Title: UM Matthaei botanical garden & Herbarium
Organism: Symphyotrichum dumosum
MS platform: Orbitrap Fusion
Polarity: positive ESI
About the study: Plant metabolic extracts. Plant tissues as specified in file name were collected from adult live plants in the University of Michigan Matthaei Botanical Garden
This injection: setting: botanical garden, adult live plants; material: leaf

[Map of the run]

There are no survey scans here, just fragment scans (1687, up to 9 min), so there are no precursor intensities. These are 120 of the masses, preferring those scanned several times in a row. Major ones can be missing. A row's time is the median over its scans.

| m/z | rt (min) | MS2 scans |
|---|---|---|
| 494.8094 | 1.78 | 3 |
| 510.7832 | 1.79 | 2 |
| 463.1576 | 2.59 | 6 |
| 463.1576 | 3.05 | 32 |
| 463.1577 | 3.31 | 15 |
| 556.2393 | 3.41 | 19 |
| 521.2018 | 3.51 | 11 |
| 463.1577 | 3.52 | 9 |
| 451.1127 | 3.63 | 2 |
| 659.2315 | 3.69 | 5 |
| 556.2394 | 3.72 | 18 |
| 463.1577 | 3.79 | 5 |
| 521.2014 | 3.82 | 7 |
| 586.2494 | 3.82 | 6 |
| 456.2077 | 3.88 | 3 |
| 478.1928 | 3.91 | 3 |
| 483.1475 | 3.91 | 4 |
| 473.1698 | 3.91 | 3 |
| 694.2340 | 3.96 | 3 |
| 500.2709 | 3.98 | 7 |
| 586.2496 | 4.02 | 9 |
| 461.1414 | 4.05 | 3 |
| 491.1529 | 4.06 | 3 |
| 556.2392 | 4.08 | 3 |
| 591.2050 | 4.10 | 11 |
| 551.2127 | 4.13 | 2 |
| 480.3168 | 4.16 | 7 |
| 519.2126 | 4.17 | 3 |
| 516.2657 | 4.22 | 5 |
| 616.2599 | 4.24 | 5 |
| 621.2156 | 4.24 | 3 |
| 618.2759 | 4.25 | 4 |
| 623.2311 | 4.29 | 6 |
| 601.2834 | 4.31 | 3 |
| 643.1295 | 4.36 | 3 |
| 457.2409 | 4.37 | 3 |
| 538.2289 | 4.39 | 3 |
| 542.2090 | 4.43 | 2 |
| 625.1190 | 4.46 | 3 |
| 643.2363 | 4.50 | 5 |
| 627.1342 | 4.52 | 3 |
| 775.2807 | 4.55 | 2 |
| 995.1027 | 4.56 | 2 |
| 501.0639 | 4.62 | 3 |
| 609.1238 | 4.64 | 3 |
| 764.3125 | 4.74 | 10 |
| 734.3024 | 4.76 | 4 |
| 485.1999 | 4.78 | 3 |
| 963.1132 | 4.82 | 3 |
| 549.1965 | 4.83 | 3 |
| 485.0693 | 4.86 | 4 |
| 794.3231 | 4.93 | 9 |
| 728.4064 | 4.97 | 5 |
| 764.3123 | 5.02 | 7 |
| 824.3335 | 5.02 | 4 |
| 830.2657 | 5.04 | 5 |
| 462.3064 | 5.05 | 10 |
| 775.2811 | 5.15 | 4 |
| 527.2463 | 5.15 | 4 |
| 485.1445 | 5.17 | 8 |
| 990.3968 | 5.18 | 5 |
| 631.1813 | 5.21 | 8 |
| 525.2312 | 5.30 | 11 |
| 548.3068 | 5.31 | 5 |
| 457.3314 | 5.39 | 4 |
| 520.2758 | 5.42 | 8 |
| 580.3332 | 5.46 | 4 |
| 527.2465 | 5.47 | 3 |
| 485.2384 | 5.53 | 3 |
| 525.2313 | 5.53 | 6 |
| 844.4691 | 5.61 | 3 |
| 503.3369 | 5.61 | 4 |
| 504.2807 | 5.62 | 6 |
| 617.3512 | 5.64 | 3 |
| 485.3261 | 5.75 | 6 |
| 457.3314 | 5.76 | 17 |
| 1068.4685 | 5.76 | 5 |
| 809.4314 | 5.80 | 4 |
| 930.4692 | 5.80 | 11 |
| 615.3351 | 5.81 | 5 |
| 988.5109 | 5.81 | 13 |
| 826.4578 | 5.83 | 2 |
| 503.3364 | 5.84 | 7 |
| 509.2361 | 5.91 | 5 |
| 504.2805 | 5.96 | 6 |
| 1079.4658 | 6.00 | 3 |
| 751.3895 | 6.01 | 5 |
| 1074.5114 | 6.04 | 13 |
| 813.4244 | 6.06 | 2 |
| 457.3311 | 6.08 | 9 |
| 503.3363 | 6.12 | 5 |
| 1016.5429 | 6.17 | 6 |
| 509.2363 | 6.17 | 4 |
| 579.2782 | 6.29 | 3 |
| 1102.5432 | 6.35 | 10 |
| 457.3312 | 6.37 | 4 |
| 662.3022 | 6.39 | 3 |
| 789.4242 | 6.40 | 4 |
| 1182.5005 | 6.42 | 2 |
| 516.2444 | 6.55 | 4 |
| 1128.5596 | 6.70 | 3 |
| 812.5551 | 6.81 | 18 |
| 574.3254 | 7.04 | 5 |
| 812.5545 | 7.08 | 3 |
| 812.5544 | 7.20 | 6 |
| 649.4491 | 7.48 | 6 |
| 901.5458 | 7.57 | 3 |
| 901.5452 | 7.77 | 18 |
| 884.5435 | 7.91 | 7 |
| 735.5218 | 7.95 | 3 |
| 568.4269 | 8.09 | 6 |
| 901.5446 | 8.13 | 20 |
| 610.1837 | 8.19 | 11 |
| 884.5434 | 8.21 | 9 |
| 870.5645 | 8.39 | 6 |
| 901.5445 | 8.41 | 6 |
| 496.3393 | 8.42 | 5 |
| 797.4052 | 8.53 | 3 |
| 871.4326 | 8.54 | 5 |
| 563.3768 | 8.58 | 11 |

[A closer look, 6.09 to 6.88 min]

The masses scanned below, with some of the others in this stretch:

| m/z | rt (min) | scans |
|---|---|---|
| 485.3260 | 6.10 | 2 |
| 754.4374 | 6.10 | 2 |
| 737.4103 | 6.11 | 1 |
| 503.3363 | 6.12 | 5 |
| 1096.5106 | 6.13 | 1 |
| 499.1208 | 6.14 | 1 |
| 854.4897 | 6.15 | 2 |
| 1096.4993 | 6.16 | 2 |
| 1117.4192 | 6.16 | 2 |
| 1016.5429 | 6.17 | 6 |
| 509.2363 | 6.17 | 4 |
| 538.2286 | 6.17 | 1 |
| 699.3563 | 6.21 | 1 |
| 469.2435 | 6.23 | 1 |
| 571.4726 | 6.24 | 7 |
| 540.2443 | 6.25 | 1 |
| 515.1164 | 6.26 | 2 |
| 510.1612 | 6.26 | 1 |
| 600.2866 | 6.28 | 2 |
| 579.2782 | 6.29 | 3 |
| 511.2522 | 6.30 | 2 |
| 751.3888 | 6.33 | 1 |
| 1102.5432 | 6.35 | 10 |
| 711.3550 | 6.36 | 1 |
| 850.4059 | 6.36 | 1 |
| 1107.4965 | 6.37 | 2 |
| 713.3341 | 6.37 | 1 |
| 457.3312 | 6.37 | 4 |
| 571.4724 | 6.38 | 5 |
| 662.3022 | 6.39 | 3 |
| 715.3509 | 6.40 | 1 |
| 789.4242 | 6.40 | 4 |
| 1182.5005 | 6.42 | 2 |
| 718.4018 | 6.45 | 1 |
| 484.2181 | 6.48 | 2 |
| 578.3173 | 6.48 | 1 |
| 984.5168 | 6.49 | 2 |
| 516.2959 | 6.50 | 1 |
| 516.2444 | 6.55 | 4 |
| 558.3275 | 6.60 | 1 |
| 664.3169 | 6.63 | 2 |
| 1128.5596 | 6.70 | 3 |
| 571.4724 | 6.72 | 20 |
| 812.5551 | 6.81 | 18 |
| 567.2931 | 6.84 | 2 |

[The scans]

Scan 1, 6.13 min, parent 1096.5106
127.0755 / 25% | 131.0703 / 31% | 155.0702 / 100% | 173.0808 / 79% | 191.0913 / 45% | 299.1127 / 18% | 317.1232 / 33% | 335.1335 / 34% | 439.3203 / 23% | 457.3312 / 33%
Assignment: Low-mass fragments fit 127.0755 C7H11O2+.

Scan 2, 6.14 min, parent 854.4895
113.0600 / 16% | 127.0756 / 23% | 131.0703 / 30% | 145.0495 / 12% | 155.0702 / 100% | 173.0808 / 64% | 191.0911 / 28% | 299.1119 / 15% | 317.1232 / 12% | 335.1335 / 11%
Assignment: Ion C44H72NO15+, likely [M+NH4]+ of C44H68O15; structure open. Confidence 0.95.
Annotated peaks:
113.0600 C6H9O2+
127.0756 C7H11O2+
131.0703 C6H11O3+
145.0495 C6H9O4+
155.0702 C8H11O3+
173.0808 C8H13O4+
191.0911 C8H15O5+
299.1119 C14H19O7+
317.1232 C14H21O8+
335.1335 C14H23O9+

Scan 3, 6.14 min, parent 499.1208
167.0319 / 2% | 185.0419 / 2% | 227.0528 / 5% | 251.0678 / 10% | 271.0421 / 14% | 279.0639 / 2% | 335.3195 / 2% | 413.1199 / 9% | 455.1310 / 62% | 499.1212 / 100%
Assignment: Ion C23H24NaO11+, likely [M+Na]+ of C23H24O11; structure open. Confidence 0.99.
Possible structures for C23H24O11 [M+Na]+ (probability):
O=C(O)CC(=O)OCC1OC(Oc2ccccc2COC(=O)c2ccccc2)C(O)C(O)C1O (in silico), p=0.20
something else, p=0.80
Annotated peaks:
227.0528 C8H12NaO6+
251.0678 C14H12NaO3+
271.0421 C9H12NaO8+
413.1199 C20H22NaO8+
455.1310 C22H24NaO9+
499.1212 C23H24NaO11+ precursor

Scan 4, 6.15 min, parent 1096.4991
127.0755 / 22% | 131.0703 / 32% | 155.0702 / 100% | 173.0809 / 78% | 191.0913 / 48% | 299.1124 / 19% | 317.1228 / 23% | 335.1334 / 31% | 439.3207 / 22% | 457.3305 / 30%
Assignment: Tentative composition C51H79NNaO23+. Another ion of the same compound would help confirm this. Confidence 0.84.
Annotated peaks:
127.0755 C7H11O2+
131.0703 C6H11O3+
155.0702 C8H11O3+
173.0809 C8H13O4+
191.0913 C8H15O5+
299.1124 C14H19O7+
317.1228 C14H21O8+

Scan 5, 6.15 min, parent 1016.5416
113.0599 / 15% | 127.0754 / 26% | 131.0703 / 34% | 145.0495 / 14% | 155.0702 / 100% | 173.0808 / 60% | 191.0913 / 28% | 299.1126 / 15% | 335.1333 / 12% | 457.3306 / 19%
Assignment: Ion C50H82NO20+, likely [M+NH4]+ of C50H78O20; structure open. Confidence 0.98.
Annotated peaks:
113.0599 C6H9O2+
127.0754 C7H11O2+
131.0703 C6H11O3+
145.0495 C6H9O4+
155.0702 C8H11O3+
173.0808 C8H13O4+
191.0913 C8H15O5+
299.1126 C14H19O7+
335.1333 C14H23O9+
457.3306 C29H45O4+

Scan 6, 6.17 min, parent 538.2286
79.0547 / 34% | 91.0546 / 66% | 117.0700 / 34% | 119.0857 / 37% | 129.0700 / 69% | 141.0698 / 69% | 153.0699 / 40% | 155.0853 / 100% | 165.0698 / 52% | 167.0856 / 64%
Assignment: Tentative composition C26H36NO11+. Confidence 0.80.
Annotated peaks:
79.0547 C6H7+
91.0546 C7H7+
117.0700 C9H9+
119.0857 C9H11+
129.0700 C10H9+
141.0698 C11H9+
153.0699 C12H9+
155.0853 C12H11+
165.0698 C13H9+
167.0856 C13H11+

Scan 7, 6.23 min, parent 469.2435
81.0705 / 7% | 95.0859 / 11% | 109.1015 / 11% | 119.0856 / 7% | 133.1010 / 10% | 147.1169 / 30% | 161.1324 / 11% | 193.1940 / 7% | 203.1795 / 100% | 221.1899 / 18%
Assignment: Tentative composition C24H37O9+. Confidence 0.53.
Annotated peaks:
81.0705 C6H9+
95.0859 C7H11+
109.1015 C8H13+
119.0856 C9H11+
133.1010 C10H13+
147.1169 C11H15+
161.1324 C12H17+
203.1795 C15H23+
221.1899 C15H25O+

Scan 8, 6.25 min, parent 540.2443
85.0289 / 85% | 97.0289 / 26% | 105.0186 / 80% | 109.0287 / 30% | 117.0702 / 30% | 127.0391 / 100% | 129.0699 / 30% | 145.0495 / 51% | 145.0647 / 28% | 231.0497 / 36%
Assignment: Ion C26H38NO11+, likely [M+NH4]+ of C26H34O11; structure open. Confidence 0.98.
Annotated peaks:
85.0289 C4H5O2+
97.0289 C5H5O2+
105.0186 C3H5O4+
109.0287 C6H5O2+
117.0702 C9H9+
127.0391 C6H7O3+
129.0699 C10H9+
145.0495 C6H9O4+
145.0647 C10H9O+
231.0497 C9H11O7+

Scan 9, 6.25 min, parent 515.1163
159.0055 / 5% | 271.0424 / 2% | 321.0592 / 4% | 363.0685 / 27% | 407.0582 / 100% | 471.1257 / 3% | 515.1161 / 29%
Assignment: Ion C23H24NaO12+, likely [M+Na]+ of C23H24O12; structure open. Confidence 0.94.
Annotated peaks:
159.0055 C7H4NaO3+
363.0685 C15H16NaO9+
407.0582 C16H16NaO11+
515.1161 C23H24NaO12+ precursor

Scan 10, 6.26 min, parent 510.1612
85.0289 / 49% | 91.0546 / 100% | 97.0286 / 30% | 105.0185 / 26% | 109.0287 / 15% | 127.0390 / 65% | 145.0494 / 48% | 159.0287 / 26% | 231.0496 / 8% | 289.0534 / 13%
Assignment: Elutes with scan 9, and the two masses fit one molecule, C23H24O12, as [M+Na]+ there and [M+NH4]+ here. So this ion is probably C23H28NO12+.
Annotated peaks:
85.0289 C4H5O2+
91.0546 C7H7+
97.0286 C5H5O2+
105.0185 C3H5O4+
109.0287 C6H5O2+
127.0390 C6H7O3+
145.0494 C6H9O4+
159.0287 C6H7O5+
231.0496 C9H11O7+

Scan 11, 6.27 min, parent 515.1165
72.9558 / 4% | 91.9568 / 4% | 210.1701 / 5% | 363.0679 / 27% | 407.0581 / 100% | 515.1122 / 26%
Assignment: Composition C23H24NaO12+; not identified further. Confidence 0.93.
Annotated peaks:
363.0679 C15H16NaO9+
407.0581 C16H16NaO11+
515.1122 C23H24NaO12+ precursor

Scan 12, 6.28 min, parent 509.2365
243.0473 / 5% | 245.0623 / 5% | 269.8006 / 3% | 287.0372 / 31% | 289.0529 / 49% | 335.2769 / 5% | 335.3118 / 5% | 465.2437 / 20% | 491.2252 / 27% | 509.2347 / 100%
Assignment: Ion C24H38NaO10+, likely [M+Na]+ of C24H38O10; structure open. Confidence 0.95.
Annotated peaks:
243.0473 C8H12NaO7+
245.0623 C8H14NaO7+
287.0372 C9H12NaO9+
289.0529 C9H14NaO9+
491.2252 C24H36NaO9+
509.2347 C24H38NaO10+ precursor

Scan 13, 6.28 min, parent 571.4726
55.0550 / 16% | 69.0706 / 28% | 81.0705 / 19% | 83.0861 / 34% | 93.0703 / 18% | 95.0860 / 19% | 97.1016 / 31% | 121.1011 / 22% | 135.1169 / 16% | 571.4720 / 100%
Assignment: Composition C37H63O4+; not identified further. Confidence 0.99. Likely class: Glycerolipids.
Annotated peaks:
55.0550 C4H7+
69.0706 C5H9+
81.0705 C6H9+
83.0861 C6H11+
93.0703 C7H9+
95.0860 C7H11+
97.1016 C7H13+
121.1011 C9H13+
135.1169 C10H15+
571.4720 C37H63O4+ precursor

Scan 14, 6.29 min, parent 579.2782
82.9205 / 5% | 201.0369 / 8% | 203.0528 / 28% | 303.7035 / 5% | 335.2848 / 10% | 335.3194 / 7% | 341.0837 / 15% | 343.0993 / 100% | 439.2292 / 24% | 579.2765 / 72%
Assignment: Ion C28H44NaO11+, likely [M+Na]+ of C28H44O11; structure open. Confidence 0.91.
Annotated peaks:
201.0369 C6H10NaO6+
203.0528 C6H12NaO6+
341.0837 C13H18NaO9+
343.0993 C13H20NaO9+
439.2292 C21H36NaO8+
579.2765 C28H44NaO11+ precursor

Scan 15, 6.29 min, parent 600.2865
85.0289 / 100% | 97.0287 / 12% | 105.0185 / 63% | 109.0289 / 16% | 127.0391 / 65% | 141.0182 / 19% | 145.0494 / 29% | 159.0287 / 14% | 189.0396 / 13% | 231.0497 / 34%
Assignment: Ion C25H46NO15+, likely [M+NH4]+ of C25H42O15; structure open. Confidence 0.96.
Annotated peaks:
85.0289 C4H5O2+
97.0287 C5H5O2+
105.0185 C3H5O4+
109.0289 C6H5O2+
127.0391 C6H7O3+
141.0182 C6H5O4+
145.0494 C6H9O4+
159.0287 C6H7O5+
189.0396 C7H9O6+
231.0497 C9H11O7+

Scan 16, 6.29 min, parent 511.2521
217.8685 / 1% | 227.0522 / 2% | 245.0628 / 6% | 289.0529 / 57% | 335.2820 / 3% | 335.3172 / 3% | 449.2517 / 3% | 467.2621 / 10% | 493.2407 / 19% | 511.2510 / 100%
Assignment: Ion C24H40NaO10+, likely [M+Na]+ of C24H40O10; structure open. Confidence 0.97.
Annotated peaks:
245.0628 C8H14NaO7+
289.0529 C9H14NaO9+
449.2517 C23H38NaO7+
467.2621 C23H40NaO8+
493.2407 C24H38NaO9+
511.2510 C24H40NaO10+ precursor

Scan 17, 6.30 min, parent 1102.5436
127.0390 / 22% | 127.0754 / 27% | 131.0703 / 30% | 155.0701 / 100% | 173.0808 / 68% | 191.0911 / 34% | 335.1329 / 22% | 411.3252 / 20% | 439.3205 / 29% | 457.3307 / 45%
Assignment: Ion C53H84NO23+, likely [M+NH4]+ of C53H80O23; structure open. Confidence 0.96.
Annotated peaks:
127.0390 C6H7O3+
127.0754 C7H11O2+
131.0703 C6H11O3+
155.0701 C8H11O3+
173.0808 C8H13O4+
191.0911 C8H15O5+
335.1329 C14H23O9+
411.3252 C28H43O2+
439.3205 C29H43O3+
457.3307 C29H45O4+

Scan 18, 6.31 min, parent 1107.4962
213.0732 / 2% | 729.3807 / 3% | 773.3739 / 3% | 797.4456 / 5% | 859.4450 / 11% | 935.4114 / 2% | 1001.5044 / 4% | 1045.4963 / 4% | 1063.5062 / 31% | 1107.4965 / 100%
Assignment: Appears at about the same time as scan 17, and the two masses fit one molecule, C53H80O23, as [M+NH4]+ there and [M+Na]+ here. So this ion is probably C53H80NaO23+.
Annotated peaks:
213.0732 C8H14NaO5+
729.3807 C38H58NaO12+
1001.5044 C51H78NaO18+
1045.4963 C52H78NaO20+
1063.5062 C52H80NaO21+
1107.4965 C53H80NaO23+ precursor

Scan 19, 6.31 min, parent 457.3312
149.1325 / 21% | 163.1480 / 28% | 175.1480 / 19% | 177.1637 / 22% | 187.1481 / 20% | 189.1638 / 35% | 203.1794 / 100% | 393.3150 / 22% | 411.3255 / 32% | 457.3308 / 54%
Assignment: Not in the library, but it fragments like Maslinic acid (CC1(C)CCC2(C(=O)O)CCC3(C)C(=CCC4C5(C)CC(O)C(O)C(C)(C)C5CCC43C)C2C1) offset by -16.0313 = -CH4. Ion C29H45O4+, neutral C29H44O4. Treat the relationship as a lead only.
Annotated peaks:
149.1325 C11H17+
163.1480 C12H19+
175.1480 C13H19+
177.1637 C13H21+
187.1481 C14H19+
189.1638 C14H21+
203.1794 C15H23+
393.3150 C28H41O+
411.3255 C28H43O2+
457.3308 C29H45O4+ precursor

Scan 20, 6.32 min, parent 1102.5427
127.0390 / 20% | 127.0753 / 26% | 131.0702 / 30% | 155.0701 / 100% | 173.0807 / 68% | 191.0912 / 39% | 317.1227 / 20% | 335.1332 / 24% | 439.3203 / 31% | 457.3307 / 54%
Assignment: Ion C53H84NO23+, likely [M+NH4]+ of C53H80O23; structure open. Confidence 0.96.
Annotated peaks:
127.0390 C6H7O3+
127.0753 C7H11O2+
131.0702 C6H11O3+
155.0701 C8H11O3+
173.0807 C8H13O4+
191.0912 C8H15O5+
317.1227 C14H21O8+
335.1332 C14H23O9+
439.3203 C29H43O3+
457.3307 C29H45O4+

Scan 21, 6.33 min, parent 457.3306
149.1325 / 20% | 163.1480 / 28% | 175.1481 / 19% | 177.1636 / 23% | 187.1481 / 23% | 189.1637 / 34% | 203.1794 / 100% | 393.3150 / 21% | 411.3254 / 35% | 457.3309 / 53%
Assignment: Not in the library, but it fragments like Maslinic acid (CC1(C)CCC2(C(=O)O)CCC3(C)C(=CCC4C5(C)CC(O)C(O)C(C)(C)C5CCC43C)C2C1) offset by -16.0313 = -CH4. Ion C29H45O4+, neutral C29H44O4. Treat the relationship as a lead only.
Annotated peaks:
149.1325 C11H17+
163.1480 C12H19+
175.1481 C13H19+
177.1636 C13H21+
187.1481 C14H19+
189.1637 C14H21+
203.1794 C15H23+
393.3150 C28H41O+
411.3254 C28H43O2+
457.3309 C29H45O4+ precursor

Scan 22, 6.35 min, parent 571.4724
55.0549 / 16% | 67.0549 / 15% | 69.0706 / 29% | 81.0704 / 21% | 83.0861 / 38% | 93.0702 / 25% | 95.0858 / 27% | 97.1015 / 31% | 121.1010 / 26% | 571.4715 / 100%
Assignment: Composition C37H63O4+; not identified further. Confidence 0.99. Likely class: Glycerolipids.
Annotated peaks:
55.0549 C4H7+
67.0549 C5H7+
69.0706 C5H9+
81.0704 C6H9+
83.0861 C6H11+
93.0702 C7H9+
95.0858 C7H11+
97.1015 C7H13+
121.1010 C9H13+
571.4715 C37H63O4+ precursor

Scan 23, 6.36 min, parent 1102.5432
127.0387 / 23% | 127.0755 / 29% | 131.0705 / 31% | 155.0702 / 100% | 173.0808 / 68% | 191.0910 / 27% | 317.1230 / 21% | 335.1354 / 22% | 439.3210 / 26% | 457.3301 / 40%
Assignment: Ion C53H84NO23+, likely [M+NH4]+ of C53H80O23; structure open. Confidence 0.96.
Annotated peaks:
127.0387 C6H7O3+
127.0755 C7H11O2+
131.0705 C6H11O3+
155.0702 C8H11O3+
173.0808 C8H13O4+
191.0910 C8H15O5+
317.1230 C14H21O8+
335.1354 C14H23O9+
439.3210 C29H43O3+
457.3301 C29H45O4+

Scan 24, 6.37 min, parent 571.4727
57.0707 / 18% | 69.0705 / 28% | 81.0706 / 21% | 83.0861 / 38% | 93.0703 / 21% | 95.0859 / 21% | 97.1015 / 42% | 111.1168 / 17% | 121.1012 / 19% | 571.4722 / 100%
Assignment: Composition C37H63O4+; not identified further. Confidence 0.99.
Annotated peaks:
57.0707 C4H9+
69.0705 C5H9+
81.0706 C6H9+
83.0861 C6H11+
93.0703 C7H9+
95.0859 C7H11+
97.1015 C7H13+
111.1168 C8H15+
121.1012 C9H13+
571.4722 C37H63O4+ precursor

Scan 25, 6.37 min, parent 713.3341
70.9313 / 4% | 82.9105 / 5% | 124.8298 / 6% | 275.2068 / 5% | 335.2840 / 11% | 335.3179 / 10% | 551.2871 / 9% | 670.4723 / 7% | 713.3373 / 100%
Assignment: Tentative composition C35H53O15+. Another ion of the same compound would help confirm this.

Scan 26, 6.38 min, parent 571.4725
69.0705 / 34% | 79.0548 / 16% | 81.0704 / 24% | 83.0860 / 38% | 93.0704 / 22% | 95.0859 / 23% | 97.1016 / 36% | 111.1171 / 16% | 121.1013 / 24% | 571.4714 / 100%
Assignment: Composition C37H63O4+; not identified further. Confidence 0.99.
Annotated peaks:
69.0705 C5H9+
79.0548 C6H7+
81.0704 C6H9+
83.0860 C6H11+
93.0704 C7H9+
95.0859 C7H11+
97.1016 C7H13+
111.1171 C8H15+
121.1013 C9H13+
571.4714 C37H63O4+ precursor

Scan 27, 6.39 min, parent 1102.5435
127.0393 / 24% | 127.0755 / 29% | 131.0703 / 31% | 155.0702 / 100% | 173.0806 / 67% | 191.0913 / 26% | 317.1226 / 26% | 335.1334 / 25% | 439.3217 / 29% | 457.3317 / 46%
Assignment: Ion C53H84NO23+, likely [M+NH4]+ of C53H80O23; structure open. Confidence 0.96.
Annotated peaks:
127.0393 C6H7O3+
127.0755 C7H11O2+
131.0703 C6H11O3+
155.0702 C8H11O3+
173.0806 C8H13O4+
191.0913 C8H15O5+
317.1226 C14H21O8+
335.1334 C14H23O9+
439.3217 C29H43O3+
457.3317 C29H45O4+

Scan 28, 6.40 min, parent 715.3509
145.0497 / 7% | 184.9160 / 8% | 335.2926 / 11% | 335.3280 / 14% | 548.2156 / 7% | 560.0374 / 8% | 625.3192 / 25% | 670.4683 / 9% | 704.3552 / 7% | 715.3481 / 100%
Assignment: No confident match or formula.

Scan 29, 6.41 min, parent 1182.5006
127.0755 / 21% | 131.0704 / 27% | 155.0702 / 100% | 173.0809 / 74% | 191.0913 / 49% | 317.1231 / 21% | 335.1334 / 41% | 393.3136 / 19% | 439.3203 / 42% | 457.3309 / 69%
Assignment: Low-mass fragments fit 131.0704 C6H11O3+, 127.0755 C7H11O2+.

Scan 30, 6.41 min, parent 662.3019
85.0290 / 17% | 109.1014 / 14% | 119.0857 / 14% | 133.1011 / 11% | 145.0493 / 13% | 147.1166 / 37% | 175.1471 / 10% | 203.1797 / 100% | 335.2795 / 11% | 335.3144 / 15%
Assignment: Ion C30H48NO15+, likely [M+NH4]+ of C30H44O15; structure open. Confidence 0.95.
Annotated peaks:
85.0290 C4H5O2+
109.1014 C8H13+
119.0857 C9H11+
133.1011 C10H13+
145.0493 C6H9O4+
147.1166 C11H15+
203.1797 C15H23+
335.2795 C18H39O5+

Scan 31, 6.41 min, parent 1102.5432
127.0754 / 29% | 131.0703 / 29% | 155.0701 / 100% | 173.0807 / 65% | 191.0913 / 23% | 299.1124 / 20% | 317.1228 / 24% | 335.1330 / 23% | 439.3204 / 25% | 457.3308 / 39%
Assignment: Ion C53H84NO23+, likely [M+NH4]+ of C53H80O23; structure open. Confidence 0.96.
Annotated peaks:
127.0754 C7H11O2+
131.0703 C6H11O3+
155.0701 C8H11O3+
173.0807 C8H13O4+
191.0913 C8H15O5+
299.1124 C14H19O7+
317.1228 C14H21O8+
335.1330 C14H23O9+
439.3204 C29H43O3+
457.3308 C29H45O4+

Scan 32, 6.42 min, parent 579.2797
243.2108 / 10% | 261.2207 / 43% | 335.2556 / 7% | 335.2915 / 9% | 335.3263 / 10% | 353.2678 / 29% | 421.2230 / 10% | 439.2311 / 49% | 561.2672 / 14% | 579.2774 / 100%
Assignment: Ion C28H44NaO11+, likely [M+Na]+ of C28H44O11; structure open. This scan alone may not settle the call. Confidence 0.75.
Annotated peaks:
243.2108 C18H27+
261.2207 C18H29O+
335.2556 C19H36NaO3+
335.2915 C20H40NaO2+
421.2230 C23H33O7+
561.2672 C28H42NaO10+
579.2774 C28H44NaO11+ precursor

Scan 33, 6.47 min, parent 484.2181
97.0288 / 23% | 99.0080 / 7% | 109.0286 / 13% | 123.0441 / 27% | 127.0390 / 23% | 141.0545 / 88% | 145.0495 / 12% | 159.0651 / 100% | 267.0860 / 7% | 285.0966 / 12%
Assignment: Tentative composition C23H34NO10+. Confidence 0.69.
Annotated peaks:
97.0288 C5H5O2+
99.0080 C4H3O3+
109.0286 C6H5O2+
123.0441 C7H7O2+
127.0390 C6H7O3+
141.0545 C7H9O3+
145.0495 C6H9O4+
159.0651 C7H11O4+
267.0860 C13H15O6+
285.0966 C13H17O7+

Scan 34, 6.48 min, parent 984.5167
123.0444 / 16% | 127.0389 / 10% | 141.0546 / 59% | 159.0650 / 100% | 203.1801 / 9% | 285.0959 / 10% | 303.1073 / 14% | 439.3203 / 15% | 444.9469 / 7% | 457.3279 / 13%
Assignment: Tentative composition C49H78NO19+. Confidence 0.59.
Annotated peaks:
123.0444 C7H7O2+
127.0389 C6H7O3+
141.0546 C7H9O3+
159.0650 C7H11O4+
203.1801 C15H23+
285.0959 C13H17O7+
303.1073 C13H19O8+
439.3203 C29H43O3+

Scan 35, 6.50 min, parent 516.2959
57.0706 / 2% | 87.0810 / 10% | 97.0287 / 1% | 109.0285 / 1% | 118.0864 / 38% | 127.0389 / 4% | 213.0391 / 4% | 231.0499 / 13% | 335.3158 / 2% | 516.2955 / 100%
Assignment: Ranked ion formulas (unconfirmed): C29H42NO7+ 0.84. Under C29H42NO7+: assigned ions: 231.0499 C9H11O7+, 213.0391 C9H9O6+, 127.0389 C6H7O3+, 118.0864 C5H12NO2+, 87.0810 C5H11O+, 57.0706 C4H9+.

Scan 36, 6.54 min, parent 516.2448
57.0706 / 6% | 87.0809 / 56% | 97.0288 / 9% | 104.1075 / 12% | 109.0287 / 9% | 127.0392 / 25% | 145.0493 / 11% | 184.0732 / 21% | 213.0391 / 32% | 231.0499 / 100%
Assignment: Ion C24H38NO11+, likely [M+NH4]+ of C24H34O11; structure open. Confidence 0.85.
Annotated peaks:
57.0706 C4H9+
87.0809 C5H11O+
97.0288 C5H5O2+
109.0287 C6H5O2+
127.0392 C6H7O3+
145.0493 C6H9O4+
213.0391 C9H9O6+
231.0499 C9H11O7+

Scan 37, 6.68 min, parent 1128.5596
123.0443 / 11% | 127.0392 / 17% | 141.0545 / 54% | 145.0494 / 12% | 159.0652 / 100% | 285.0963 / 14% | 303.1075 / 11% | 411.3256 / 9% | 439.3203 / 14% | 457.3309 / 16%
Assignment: Low-mass fragments fit 127.0392 C6H7O3+, 123.0443 C7H7O2+.

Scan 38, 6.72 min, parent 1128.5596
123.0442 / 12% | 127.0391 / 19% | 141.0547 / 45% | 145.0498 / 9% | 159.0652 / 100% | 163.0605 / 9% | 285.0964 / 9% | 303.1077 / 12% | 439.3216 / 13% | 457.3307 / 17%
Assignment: Tentative composition C53H87NNaO23+. Another ion of the same compound would help confirm this. Confidence 0.80.
Annotated peaks:
123.0442 C7H7O2+
127.0391 C6H7O3+
141.0547 C7H9O3+
145.0498 C6H9O4+
159.0652 C7H11O4+
163.0605 C6H11O5+
285.0964 C13H17O7+
303.1077 C13H19O8+
439.3216 C29H43O3+

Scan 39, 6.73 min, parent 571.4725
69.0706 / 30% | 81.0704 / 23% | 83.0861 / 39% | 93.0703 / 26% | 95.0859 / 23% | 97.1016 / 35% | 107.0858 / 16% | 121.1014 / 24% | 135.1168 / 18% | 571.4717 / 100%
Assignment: Tentative composition C37H63O4+.
Annotated peaks:
69.0706 C5H9+
81.0704 C6H9+
83.0861 C6H11+
93.0703 C7H9+
95.0859 C7H11+
97.1016 C7H13+
107.0858 C8H11+
121.1014 C9H13+
135.1168 C10H15+
571.4717 C37H63O4+ precursor

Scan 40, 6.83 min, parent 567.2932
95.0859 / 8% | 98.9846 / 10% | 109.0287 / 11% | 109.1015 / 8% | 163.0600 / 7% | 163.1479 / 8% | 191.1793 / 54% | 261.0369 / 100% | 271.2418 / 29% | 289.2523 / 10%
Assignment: Tentative composition C26H48O11P+. Confidence 0.51.
Annotated peaks:
95.0859 C7H11+
98.9846 H4O4P+
109.0287 C6H5O2+
109.1015 C8H13+
163.0600 C6H11O5+
163.1479 C12H19+
191.1793 C14H23+
261.0369 C6H14O9P+
271.2418 C20H31+
289.2523 C20H33O+

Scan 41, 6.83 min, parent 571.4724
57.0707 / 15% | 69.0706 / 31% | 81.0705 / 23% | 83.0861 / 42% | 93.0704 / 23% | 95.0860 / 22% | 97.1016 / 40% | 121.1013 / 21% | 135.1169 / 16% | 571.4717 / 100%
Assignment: Tentative composition C37H63O4+.
Annotated peaks:
57.0707 C4H9+
69.0706 C5H9+
81.0705 C6H9+
83.0861 C6H11+
93.0704 C7H9+
95.0860 C7H11+
97.1016 C7H13+
121.1013 C9H13+
135.1169 C10H15+
571.4717 C37H63O4+ precursor

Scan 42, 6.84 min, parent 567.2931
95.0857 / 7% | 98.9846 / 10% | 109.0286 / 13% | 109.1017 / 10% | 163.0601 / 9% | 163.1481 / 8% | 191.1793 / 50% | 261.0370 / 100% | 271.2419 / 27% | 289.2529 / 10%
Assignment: Tentative composition C26H48O11P+. Confidence 0.51.
Annotated peaks:
95.0857 C7H11+
98.9846 H4O4P+
109.0286 C6H5O2+
109.1017 C8H13+
163.0601 C6H11O5+
163.1481 C12H19+
191.1793 C14H23+
261.0370 C6H14O9P+
271.2419 C20H31+
289.2529 C20H33O+

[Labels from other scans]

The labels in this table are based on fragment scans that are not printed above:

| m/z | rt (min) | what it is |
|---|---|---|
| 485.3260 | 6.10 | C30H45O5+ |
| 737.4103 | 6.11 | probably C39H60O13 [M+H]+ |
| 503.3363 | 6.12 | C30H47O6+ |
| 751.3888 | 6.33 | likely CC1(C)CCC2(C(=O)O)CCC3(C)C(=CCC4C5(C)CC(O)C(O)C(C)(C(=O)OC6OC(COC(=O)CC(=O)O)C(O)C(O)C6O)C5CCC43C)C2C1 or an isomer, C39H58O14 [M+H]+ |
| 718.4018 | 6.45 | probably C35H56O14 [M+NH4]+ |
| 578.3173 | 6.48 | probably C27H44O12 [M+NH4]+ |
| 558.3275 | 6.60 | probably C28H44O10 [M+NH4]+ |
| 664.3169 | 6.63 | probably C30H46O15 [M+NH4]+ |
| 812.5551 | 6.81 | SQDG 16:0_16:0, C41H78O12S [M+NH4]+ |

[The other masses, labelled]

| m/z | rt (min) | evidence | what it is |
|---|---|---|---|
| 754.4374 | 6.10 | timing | probably [M+NH4]+ of the molecule that gives 737.4103 (C39H60O13) |
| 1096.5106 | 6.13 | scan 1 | unknown |
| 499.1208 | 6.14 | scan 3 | probably C23H24O11 [M+Na]+ |
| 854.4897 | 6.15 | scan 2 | probably C44H68O15 [M+NH4]+ |
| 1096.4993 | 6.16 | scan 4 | tentatively C51H79NNaO23+ |
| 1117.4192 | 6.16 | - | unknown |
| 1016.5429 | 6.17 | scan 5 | probably C50H78O20 [M+NH4]+ |
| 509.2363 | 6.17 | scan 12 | probably C24H38O10 [M+Na]+ |
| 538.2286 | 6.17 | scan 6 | tentatively C26H36NO11+ |
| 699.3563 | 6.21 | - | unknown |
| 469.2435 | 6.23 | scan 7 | tentatively C24H37O9+ |
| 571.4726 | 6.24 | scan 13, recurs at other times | C37H63O4+ (perhaps background, or a peak's tail) |
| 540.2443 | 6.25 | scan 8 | probably C26H34O11 [M+NH4]+ |
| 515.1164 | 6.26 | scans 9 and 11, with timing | probably [M+Na]+ of the molecule that gives 510.1612 (C23H24O12) |
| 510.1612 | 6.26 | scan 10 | probably C23H24O12 [M+NH4]+ |
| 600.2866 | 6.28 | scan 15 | probably C25H42O15 [M+NH4]+ |
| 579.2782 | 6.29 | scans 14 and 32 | probably C28H44O11 [M+Na]+ |
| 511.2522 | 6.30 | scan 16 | probably C24H40O10 [M+Na]+ |
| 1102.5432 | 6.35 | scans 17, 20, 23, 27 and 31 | probably C53H80O23 [M+NH4]+ |
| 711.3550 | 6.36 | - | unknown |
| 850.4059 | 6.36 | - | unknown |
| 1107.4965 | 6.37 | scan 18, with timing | probably [M+Na]+ of the molecule that gives 1102.5432 (C53H80O23) |
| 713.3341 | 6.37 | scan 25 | tentatively C35H53O15+ |
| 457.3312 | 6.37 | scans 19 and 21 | C29H45O4+ |
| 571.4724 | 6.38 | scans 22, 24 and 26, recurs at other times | C37H63O4+ (perhaps background, or a peak's tail) |
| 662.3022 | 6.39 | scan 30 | probably C30H44O15 [M+NH4]+ |
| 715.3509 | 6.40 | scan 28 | unknown |
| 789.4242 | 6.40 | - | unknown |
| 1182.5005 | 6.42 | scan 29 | unknown |
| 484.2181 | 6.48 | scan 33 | tentatively C23H34NO10+ |
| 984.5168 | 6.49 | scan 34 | tentatively C49H78NO19+ |
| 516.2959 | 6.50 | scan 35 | unknown |
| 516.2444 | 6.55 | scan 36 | probably C24H34O11 [M+NH4]+ |
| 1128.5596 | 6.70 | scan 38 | tentatively C53H87NNaO23+ |
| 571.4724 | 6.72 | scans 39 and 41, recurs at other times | tentatively C37H63O4+ (perhaps background, or a peak's tail) |
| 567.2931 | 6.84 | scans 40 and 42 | tentatively C26H48O11P+ |

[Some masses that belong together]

- At 6.11 min, 2 masses probably come from one molecule, C39H60O13: 737.4103 [M+H]+ and 754.4374 [M+NH4]+.
- At 6.26 min, 2 masses probably come from one molecule, C23H24O12: 510.1612 [M+NH4]+ and 515.1164 [M+Na]+.
- At 6.35 min, 2 masses probably come from one molecule, C53H80O23: 1102.5432 [M+NH4]+ and 1107.4965 [M+Na]+.